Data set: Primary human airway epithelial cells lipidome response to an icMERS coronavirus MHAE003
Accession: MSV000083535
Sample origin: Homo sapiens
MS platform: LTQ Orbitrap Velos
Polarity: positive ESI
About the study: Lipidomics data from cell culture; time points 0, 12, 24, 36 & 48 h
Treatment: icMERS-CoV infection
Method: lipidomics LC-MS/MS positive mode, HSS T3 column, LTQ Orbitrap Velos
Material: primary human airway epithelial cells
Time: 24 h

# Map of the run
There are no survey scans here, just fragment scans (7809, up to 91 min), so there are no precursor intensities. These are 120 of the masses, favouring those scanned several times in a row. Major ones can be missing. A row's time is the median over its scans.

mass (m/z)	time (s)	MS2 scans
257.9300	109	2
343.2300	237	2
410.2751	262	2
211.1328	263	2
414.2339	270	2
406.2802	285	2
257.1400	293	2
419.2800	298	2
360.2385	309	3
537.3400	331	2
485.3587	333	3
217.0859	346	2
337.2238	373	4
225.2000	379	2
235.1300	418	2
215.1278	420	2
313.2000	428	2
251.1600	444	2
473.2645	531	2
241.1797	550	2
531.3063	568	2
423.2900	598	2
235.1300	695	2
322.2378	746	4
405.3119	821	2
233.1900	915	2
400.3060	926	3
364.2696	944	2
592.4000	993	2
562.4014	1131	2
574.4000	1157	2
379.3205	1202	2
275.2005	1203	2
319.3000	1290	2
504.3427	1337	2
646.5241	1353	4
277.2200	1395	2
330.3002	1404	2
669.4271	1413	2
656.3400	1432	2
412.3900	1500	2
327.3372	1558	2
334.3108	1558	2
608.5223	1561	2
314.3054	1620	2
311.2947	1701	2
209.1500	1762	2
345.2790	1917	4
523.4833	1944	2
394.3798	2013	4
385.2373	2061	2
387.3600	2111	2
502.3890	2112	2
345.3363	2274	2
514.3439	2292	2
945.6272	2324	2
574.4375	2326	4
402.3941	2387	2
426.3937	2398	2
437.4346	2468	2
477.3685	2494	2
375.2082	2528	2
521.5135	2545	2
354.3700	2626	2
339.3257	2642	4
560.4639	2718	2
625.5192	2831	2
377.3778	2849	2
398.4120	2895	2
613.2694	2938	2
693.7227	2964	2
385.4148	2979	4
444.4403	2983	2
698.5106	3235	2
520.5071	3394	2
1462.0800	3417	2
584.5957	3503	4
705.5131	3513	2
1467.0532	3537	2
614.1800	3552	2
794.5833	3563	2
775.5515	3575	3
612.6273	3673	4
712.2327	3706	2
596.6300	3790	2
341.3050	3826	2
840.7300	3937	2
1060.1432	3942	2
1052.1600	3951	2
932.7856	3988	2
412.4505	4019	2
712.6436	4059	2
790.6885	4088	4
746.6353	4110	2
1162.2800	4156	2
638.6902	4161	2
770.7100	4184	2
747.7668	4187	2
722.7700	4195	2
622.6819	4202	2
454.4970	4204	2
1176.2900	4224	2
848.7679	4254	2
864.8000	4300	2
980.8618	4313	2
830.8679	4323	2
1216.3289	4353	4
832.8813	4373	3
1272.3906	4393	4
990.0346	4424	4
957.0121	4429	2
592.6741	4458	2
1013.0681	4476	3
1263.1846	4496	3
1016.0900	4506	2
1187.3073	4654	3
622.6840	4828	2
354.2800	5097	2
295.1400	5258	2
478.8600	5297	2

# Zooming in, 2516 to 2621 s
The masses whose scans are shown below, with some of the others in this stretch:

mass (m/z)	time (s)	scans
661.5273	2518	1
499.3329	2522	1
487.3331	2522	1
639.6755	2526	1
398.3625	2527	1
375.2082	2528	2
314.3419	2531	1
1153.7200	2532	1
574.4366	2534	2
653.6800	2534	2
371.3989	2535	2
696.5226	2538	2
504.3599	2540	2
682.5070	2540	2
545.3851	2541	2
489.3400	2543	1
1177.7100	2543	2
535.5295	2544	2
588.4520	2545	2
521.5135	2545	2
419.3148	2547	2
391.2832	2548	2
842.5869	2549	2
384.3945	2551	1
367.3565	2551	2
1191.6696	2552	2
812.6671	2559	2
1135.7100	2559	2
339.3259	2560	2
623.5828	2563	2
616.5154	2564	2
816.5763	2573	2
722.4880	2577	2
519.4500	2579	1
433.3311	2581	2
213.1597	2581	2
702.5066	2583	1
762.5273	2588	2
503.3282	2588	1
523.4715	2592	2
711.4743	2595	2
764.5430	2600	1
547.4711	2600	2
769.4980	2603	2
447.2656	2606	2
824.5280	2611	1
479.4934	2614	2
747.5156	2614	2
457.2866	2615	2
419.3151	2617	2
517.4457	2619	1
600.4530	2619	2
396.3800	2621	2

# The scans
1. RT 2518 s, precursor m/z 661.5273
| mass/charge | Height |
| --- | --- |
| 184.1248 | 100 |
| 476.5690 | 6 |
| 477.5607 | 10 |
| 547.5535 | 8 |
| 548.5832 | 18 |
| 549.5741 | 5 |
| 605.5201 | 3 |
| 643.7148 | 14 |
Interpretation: Likely the lipid SM 31:1;O2 (C36H73N2O6P, [M+H]+). This scan alone may not settle the call. Confidence 0.80.

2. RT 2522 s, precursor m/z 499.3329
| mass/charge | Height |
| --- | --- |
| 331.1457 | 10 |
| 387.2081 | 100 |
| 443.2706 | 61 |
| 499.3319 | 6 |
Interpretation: Ion formula probably C31H48O3P+. Confidence 0.59. Likely class: Benzene and substituted derivatives.
Peak assignments:
- m/z 331.1457 C19H24O3P+ loss of C12H24
- m/z 387.2081 C23H32O3P+ loss of C8H16
- m/z 443.2706 C27H40O3P+ loss of C4H8
- m/z 499.3319 C31H48O3P+ (precursor)

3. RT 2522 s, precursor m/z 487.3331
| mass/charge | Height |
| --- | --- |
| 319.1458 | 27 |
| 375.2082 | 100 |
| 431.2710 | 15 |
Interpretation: Ion C30H48O3P+, likely [M+H]+ of C30H47O3P; structure open. Confidence 0.98. Likely class: Benzene and substituted derivatives.
Possible structures for C30H47O3P [M+H]+ (probability):
- CCP(=O)(Oc1ccc(C(C)(C)C)cc1C(C)(C)C)Oc1ccc(C(C)(C)C)cc1C(C)(C)C (in silico) (0.08)
- bis(2,4-ditert-butyl-6-methylphenyl) hydrogen phosphite, Cc1cc(C(C)(C)C)cc(C(C)(C)C)c1OP(O)Oc1c(C)cc(C(C)(C)C)cc1C(C)(C)C (0.06)
- bis(2,4-ditert-butylphenyl) ethyl phosphite, CCOP(Oc1ccc(C(C)(C)C)cc1C(C)(C)C)Oc1ccc(C(C)(C)C)cc1C(C)(C)C (0.04)
- bis(2,6-ditert-butyl-4-methylphenyl) hydrogen phosphite, Cc1cc(C(C)(C)C)c(OP(O)Oc2c(C(C)(C)C)cc(C)cc2C(C)(C)C)c(C(C)(C)C)c1 (0.04)
- something else (0.78)
Peak assignments:
- m/z 319.1458 C18H24O3P+ loss of C12H24
- m/z 375.2082 C22H32O3P+ loss of C8H16
- m/z 431.2710 C26H40O3P+ loss of C4H8

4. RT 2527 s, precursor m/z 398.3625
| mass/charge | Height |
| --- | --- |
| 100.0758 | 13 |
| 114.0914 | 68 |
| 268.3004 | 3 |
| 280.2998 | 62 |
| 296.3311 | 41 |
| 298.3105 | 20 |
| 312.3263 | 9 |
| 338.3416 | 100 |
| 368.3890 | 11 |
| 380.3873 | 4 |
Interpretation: Ion C24H48NO3+, likely [M+H]+ of C24H47NO3; structure open. Confidence 0.82. Likely class: Carboxylic acids and derivatives.
Peak assignments:
- m/z 100.0758 C5H10NO+
- m/z 114.0914 C6H12NO+
- m/z 280.2998 C19H38N+ loss of C5H10O3
- m/z 296.3311 C20H42N+ loss of C4H6O3
- m/z 298.3105 C19H40NO+ loss of C5H8O2
- m/z 312.3263 C20H42NO+ loss of C4H6O2
- m/z 338.3416 C22H44NO+ loss of C2H4O2

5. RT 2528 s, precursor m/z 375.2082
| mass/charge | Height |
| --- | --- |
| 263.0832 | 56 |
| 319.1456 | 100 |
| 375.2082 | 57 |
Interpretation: Losses from the precursor: C4H8 to 319.1456. Ranked ion formulas (unconfirmed): C23H32ClO2+, score 0.19.

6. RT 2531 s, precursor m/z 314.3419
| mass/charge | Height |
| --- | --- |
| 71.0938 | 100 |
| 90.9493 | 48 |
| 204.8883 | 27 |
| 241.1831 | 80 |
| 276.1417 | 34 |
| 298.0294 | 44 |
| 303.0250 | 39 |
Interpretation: Ion formula probably C20H44NO+. This scan alone may not settle the call. Some main peaks are unassigned, so the spectrum may be mixed.

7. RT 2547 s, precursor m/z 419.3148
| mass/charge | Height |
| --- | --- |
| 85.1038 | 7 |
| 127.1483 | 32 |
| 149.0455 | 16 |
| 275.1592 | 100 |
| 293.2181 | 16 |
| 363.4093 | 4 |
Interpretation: Ion C26H43O4+, likely [M+H]+ of C26H42O4; structure open. Some main peaks are unassigned, so the spectrum may be mixed.

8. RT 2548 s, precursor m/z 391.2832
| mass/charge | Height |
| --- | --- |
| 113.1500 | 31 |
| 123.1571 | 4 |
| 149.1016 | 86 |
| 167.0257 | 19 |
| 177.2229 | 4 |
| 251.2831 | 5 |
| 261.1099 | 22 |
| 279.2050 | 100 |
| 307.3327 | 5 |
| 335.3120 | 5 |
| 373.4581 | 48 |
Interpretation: Ion formula probably C24H39O4+. This scan alone may not settle the call. Some main peaks are unassigned, so the spectrum may be mixed.

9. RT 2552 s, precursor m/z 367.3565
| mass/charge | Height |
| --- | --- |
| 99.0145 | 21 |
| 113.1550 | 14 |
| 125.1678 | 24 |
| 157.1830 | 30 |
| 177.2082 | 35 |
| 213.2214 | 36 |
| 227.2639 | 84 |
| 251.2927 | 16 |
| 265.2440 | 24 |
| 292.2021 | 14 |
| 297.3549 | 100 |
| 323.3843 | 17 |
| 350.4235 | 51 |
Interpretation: Ion formula probably C24H47O2+. Some main peaks are unassigned, so the spectrum may be mixed.

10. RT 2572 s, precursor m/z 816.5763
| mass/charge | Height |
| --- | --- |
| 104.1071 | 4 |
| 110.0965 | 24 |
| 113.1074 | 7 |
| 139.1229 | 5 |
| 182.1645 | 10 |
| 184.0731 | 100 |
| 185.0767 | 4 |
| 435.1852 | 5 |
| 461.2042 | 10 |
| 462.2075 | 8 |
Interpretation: Likely the lipid PC 36:3;O2 (C44H82NO10P, [M+H]+). This scan alone may not settle the call. Confidence 0.72.
Peak assignments:
- m/z 104.1071 C5H14NO+
- m/z 110.0965 C7H12N+
- m/z 184.0731 C5H15NO4P+

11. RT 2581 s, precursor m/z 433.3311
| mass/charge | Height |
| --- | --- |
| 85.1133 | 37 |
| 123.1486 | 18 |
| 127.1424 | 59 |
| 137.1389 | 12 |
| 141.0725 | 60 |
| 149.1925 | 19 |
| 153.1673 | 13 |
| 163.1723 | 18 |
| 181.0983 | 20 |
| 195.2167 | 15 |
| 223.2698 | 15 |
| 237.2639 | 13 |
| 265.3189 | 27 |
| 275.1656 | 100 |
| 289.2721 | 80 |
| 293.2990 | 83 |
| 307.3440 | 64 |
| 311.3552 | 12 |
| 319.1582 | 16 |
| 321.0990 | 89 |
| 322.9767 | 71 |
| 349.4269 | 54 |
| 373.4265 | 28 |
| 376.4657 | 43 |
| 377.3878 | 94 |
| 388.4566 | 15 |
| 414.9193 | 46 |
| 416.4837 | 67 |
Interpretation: Ion formula probably C27H45O4+. Some main peaks are unassigned, so the spectrum may be mixed.

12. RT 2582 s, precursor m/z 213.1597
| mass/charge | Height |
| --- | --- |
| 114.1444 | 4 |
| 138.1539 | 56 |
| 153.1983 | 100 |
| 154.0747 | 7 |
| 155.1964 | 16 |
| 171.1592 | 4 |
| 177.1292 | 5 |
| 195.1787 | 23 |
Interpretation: Composition C11H21N2O2+; not identified further. This scan alone may not settle the call. Some main peaks are unassigned, so the spectrum may be mixed.

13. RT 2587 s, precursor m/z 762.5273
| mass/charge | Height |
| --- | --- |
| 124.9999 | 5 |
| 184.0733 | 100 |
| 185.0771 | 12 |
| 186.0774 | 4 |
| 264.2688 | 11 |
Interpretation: Ion C40H77NO10P+, likely [M+H]+ of C40H76NO10P; structure open. Confidence 0.97. Likely class: Glycerophospholipids.
Peak assignments:
- m/z 124.9999 C2H6O4P+
- m/z 184.0733 C5H15NO4P+
- m/z 264.2688 C18H34N+

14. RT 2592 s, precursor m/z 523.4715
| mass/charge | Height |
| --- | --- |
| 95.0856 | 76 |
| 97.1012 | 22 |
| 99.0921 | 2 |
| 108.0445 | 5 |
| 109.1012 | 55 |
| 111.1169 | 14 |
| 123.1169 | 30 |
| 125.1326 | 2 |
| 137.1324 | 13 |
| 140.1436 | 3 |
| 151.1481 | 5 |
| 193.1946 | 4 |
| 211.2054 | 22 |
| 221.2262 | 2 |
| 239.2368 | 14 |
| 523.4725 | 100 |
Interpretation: Ion formula probably C33H63O4+.
Peak assignments:
- m/z 95.0856 C7H11+
- m/z 97.1012 C7H13+
- m/z 109.1012 C8H13+
- m/z 111.1169 C8H15+
- m/z 123.1169 C9H15+
- m/z 137.1324 C10H17+
- m/z 151.1481 C11H19+
- m/z 193.1946 C14H25+
- m/z 211.2054 C14H27O+
- m/z 239.2368 C16H31O+
- m/z 523.4725 C33H63O4+ (precursor)

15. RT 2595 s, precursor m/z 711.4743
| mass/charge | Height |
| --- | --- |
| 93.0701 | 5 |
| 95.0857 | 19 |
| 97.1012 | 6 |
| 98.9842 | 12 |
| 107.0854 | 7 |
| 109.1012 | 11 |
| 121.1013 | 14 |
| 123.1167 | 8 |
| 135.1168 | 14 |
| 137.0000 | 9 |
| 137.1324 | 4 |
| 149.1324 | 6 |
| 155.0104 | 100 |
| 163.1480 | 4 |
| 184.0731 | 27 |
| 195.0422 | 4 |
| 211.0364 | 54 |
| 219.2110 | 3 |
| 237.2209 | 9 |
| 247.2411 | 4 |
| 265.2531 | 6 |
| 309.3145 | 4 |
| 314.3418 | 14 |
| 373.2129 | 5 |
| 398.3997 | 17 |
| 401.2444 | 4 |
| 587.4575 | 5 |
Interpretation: By mass alone: 149.1324 C11H17+, 135.1168 C10H15+, 123.1167 C9H15+, 121.1013 C9H13+, 109.1012 C8H13+, 107.0854 C8H11+, 97.1012 C7H13+, 95.0857 C7H11+, 93.0701 C7H9+.

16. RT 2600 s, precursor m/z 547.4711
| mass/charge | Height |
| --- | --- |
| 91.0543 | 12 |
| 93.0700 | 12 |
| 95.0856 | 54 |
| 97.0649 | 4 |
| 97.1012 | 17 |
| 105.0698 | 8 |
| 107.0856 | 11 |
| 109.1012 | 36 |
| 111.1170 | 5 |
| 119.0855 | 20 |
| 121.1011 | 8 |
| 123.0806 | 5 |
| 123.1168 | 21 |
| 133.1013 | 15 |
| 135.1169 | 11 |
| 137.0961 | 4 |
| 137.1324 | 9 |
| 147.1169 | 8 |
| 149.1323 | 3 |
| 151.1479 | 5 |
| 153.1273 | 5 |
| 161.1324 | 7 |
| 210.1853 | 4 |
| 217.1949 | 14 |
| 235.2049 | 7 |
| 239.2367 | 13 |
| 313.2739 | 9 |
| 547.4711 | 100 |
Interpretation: Ion formula probably C35H63O4+.
Peak assignments:
- m/z 91.0543 C7H7+
- m/z 93.0700 C7H9+
- m/z 95.0856 C7H11+
- m/z 97.0649 C6H9O+
- m/z 97.1012 C7H13+
- m/z 105.0698 C8H9+
- m/z 107.0856 C8H11+
- m/z 109.1012 C8H13+
- m/z 111.1170 C8H15+
- m/z 119.0855 C9H11+
- m/z 121.1011 C9H13+
- m/z 123.0806 C8H11O+
- m/z 123.1168 C9H15+
- m/z 133.1013 C10H13+
- m/z 135.1169 C10H15+
- m/z 137.0961 C9H13O+
- m/z 137.1324 C10H17+
- m/z 147.1169 C11H15+
- m/z 149.1323 C11H17+
- m/z 151.1479 C11H19+
- m/z 153.1273 C10H17O+
- m/z 161.1324 C12H17+
- m/z 217.1949 C16H25+
- m/z 235.2049 C16H27O+
- m/z 239.2367 C16H31O+
- m/z 313.2739 C19H37O3+
- m/z 547.4711 C35H63O4+ (precursor)

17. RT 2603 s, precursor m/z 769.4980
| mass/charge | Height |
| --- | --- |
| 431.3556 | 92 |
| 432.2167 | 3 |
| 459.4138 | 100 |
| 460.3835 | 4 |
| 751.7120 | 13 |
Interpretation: Ion formula probably C40H75NaO10P+. This ion alone may not settle the call.

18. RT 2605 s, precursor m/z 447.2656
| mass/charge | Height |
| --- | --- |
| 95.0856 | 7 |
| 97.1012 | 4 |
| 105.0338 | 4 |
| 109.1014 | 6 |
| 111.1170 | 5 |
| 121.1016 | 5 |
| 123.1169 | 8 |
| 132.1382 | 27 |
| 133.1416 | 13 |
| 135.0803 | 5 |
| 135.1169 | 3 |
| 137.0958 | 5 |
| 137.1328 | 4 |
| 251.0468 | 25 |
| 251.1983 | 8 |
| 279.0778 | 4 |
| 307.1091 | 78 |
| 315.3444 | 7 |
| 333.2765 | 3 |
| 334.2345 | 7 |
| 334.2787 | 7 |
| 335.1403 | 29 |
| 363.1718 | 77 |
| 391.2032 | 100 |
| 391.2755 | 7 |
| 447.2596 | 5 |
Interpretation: Ion C26H40O4P+, likely [M+H]+ of C26H39O4P; structure open. Confidence 0.81.
Peak assignments:
- m/z 95.0856 C7H11+
- m/z 109.1014 C8H13+
- m/z 111.1170 C8H15+
- m/z 121.1016 C9H13+
- m/z 123.1169 C9H15+
- m/z 135.0803 C9H11O+
- m/z 137.0958 C9H13O+
- m/z 137.1328 C10H17+
- m/z 251.0468 C12H12O4P+ loss of C14H28
- m/z 279.0778 C14H16O4P+ loss of C12H24
- m/z 307.1091 C16H20O4P+ loss of C10H20
- m/z 335.1403 C18H24O4P+ loss of C8H16
- m/z 363.1718 C20H28O4P+ loss of C6H12
- m/z 391.2032 C22H32O4P+ loss of C4H8

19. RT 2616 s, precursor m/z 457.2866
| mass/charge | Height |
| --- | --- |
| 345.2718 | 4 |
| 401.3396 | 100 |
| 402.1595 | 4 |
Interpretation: Ion formula probably C28H42O3P+. This scan alone may not settle the call.

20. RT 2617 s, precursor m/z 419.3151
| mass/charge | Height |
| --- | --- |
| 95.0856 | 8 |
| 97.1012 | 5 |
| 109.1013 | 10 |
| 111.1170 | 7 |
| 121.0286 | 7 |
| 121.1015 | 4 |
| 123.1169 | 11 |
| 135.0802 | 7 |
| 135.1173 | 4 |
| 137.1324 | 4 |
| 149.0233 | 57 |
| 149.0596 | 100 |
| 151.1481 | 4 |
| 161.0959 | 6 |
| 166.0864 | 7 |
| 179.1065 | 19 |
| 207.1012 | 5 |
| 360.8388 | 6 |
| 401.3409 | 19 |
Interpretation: Ion C26H43O4+, likely [M+H]+ of C26H42O4; structure open. Confidence 0.86.
Peak assignments:
- m/z 95.0856 C7H11+
- m/z 97.1012 C7H13+
- m/z 109.1013 C8H13+
- m/z 111.1170 C8H15+
- m/z 121.0286 C7H5O2+
- m/z 121.1015 C9H13+
- m/z 123.1169 C9H15+
- m/z 135.0802 C9H11O+
- m/z 137.1324 C10H17+
- m/z 149.0233 C8H5O3+
- m/z 149.0596 C9H9O2+
- m/z 161.0959 C11H13O+
- m/z 179.1065 C11H15O2+
- m/z 207.1012 C12H15O3+

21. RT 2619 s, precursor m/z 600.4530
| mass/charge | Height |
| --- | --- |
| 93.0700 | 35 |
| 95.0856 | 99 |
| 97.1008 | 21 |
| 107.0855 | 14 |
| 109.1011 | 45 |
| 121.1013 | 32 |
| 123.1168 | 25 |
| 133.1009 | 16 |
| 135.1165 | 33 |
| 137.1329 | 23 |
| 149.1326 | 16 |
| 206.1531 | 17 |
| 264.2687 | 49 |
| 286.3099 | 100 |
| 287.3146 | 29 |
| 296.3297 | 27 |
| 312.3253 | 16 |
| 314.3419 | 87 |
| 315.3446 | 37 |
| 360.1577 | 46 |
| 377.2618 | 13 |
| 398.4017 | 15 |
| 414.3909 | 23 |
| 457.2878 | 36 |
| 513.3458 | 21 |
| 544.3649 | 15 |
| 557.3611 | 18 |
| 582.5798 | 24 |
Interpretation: By mass alone: 149.1326 C11H17+, 137.1329 C10H17+, 135.1165 C10H15+, 133.1009 C10H13+, 123.1168 C9H15+, 121.1013 C9H13+, 109.1011 C8H13+, 107.0855 C8H11+, 97.1008 C7H13+, 95.0856 C7H11+, 93.0700 C7H9+.

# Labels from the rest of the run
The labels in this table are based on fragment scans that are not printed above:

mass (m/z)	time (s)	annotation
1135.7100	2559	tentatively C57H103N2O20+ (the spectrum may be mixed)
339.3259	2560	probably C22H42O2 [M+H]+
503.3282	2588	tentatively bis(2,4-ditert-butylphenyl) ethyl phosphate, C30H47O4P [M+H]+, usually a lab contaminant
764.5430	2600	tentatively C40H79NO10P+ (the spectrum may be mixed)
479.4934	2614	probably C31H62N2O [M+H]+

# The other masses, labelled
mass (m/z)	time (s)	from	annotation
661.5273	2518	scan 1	likely SM 31:1;O2, C36H73N2O6P [M+H]+
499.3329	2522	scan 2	tentatively C31H48O3P+
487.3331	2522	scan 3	probably C30H47O3P [M+H]+
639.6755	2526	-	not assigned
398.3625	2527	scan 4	probably C24H47NO3 [M+H]+
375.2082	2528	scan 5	not assigned
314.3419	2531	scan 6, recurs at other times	tentatively C20H44NO+ (the spectrum may be mixed) (perhaps background, or a peak's tail)
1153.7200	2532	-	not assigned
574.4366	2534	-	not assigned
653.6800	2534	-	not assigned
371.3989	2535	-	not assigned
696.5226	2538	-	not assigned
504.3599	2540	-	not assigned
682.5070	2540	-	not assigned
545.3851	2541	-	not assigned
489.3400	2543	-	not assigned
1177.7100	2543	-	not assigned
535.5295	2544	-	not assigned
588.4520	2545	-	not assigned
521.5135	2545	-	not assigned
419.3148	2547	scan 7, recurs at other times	probably C26H42O4 [M+H]+ (the spectrum may be mixed) (perhaps background, or a peak's tail)
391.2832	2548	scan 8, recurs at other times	tentatively C24H39O4+ (the spectrum may be mixed) (perhaps background, or a peak's tail)
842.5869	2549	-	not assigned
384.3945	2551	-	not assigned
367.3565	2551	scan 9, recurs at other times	tentatively C24H47O2+ (the spectrum may be mixed) (perhaps background, or a peak's tail)
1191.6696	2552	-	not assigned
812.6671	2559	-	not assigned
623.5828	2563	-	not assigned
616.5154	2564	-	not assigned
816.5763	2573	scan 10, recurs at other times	likely PC 36:3;O2, C44H82NO10P [M+H]+ (perhaps background, or a peak's tail)
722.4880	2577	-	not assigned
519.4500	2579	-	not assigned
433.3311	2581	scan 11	tentatively C27H45O4+ (the spectrum may be mixed)
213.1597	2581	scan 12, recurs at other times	probably C11H21N2O2+ (the spectrum may be mixed) (perhaps background, or a peak's tail)
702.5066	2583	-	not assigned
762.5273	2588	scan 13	probably C40H76NO10P [M+H]+
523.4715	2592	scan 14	tentatively C33H63O4+
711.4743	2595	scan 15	not assigned
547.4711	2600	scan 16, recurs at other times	tentatively C35H63O4+ (perhaps background, or a peak's tail)
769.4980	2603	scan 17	tentatively C40H75NaO10P+
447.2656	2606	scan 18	probably C26H39O4P [M+H]+
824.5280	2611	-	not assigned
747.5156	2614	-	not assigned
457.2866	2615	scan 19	tentatively C28H42O3P+
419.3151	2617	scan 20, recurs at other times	probably C26H42O4 [M+H]+ (perhaps background, or a peak's tail)
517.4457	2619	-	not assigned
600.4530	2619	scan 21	not assigned
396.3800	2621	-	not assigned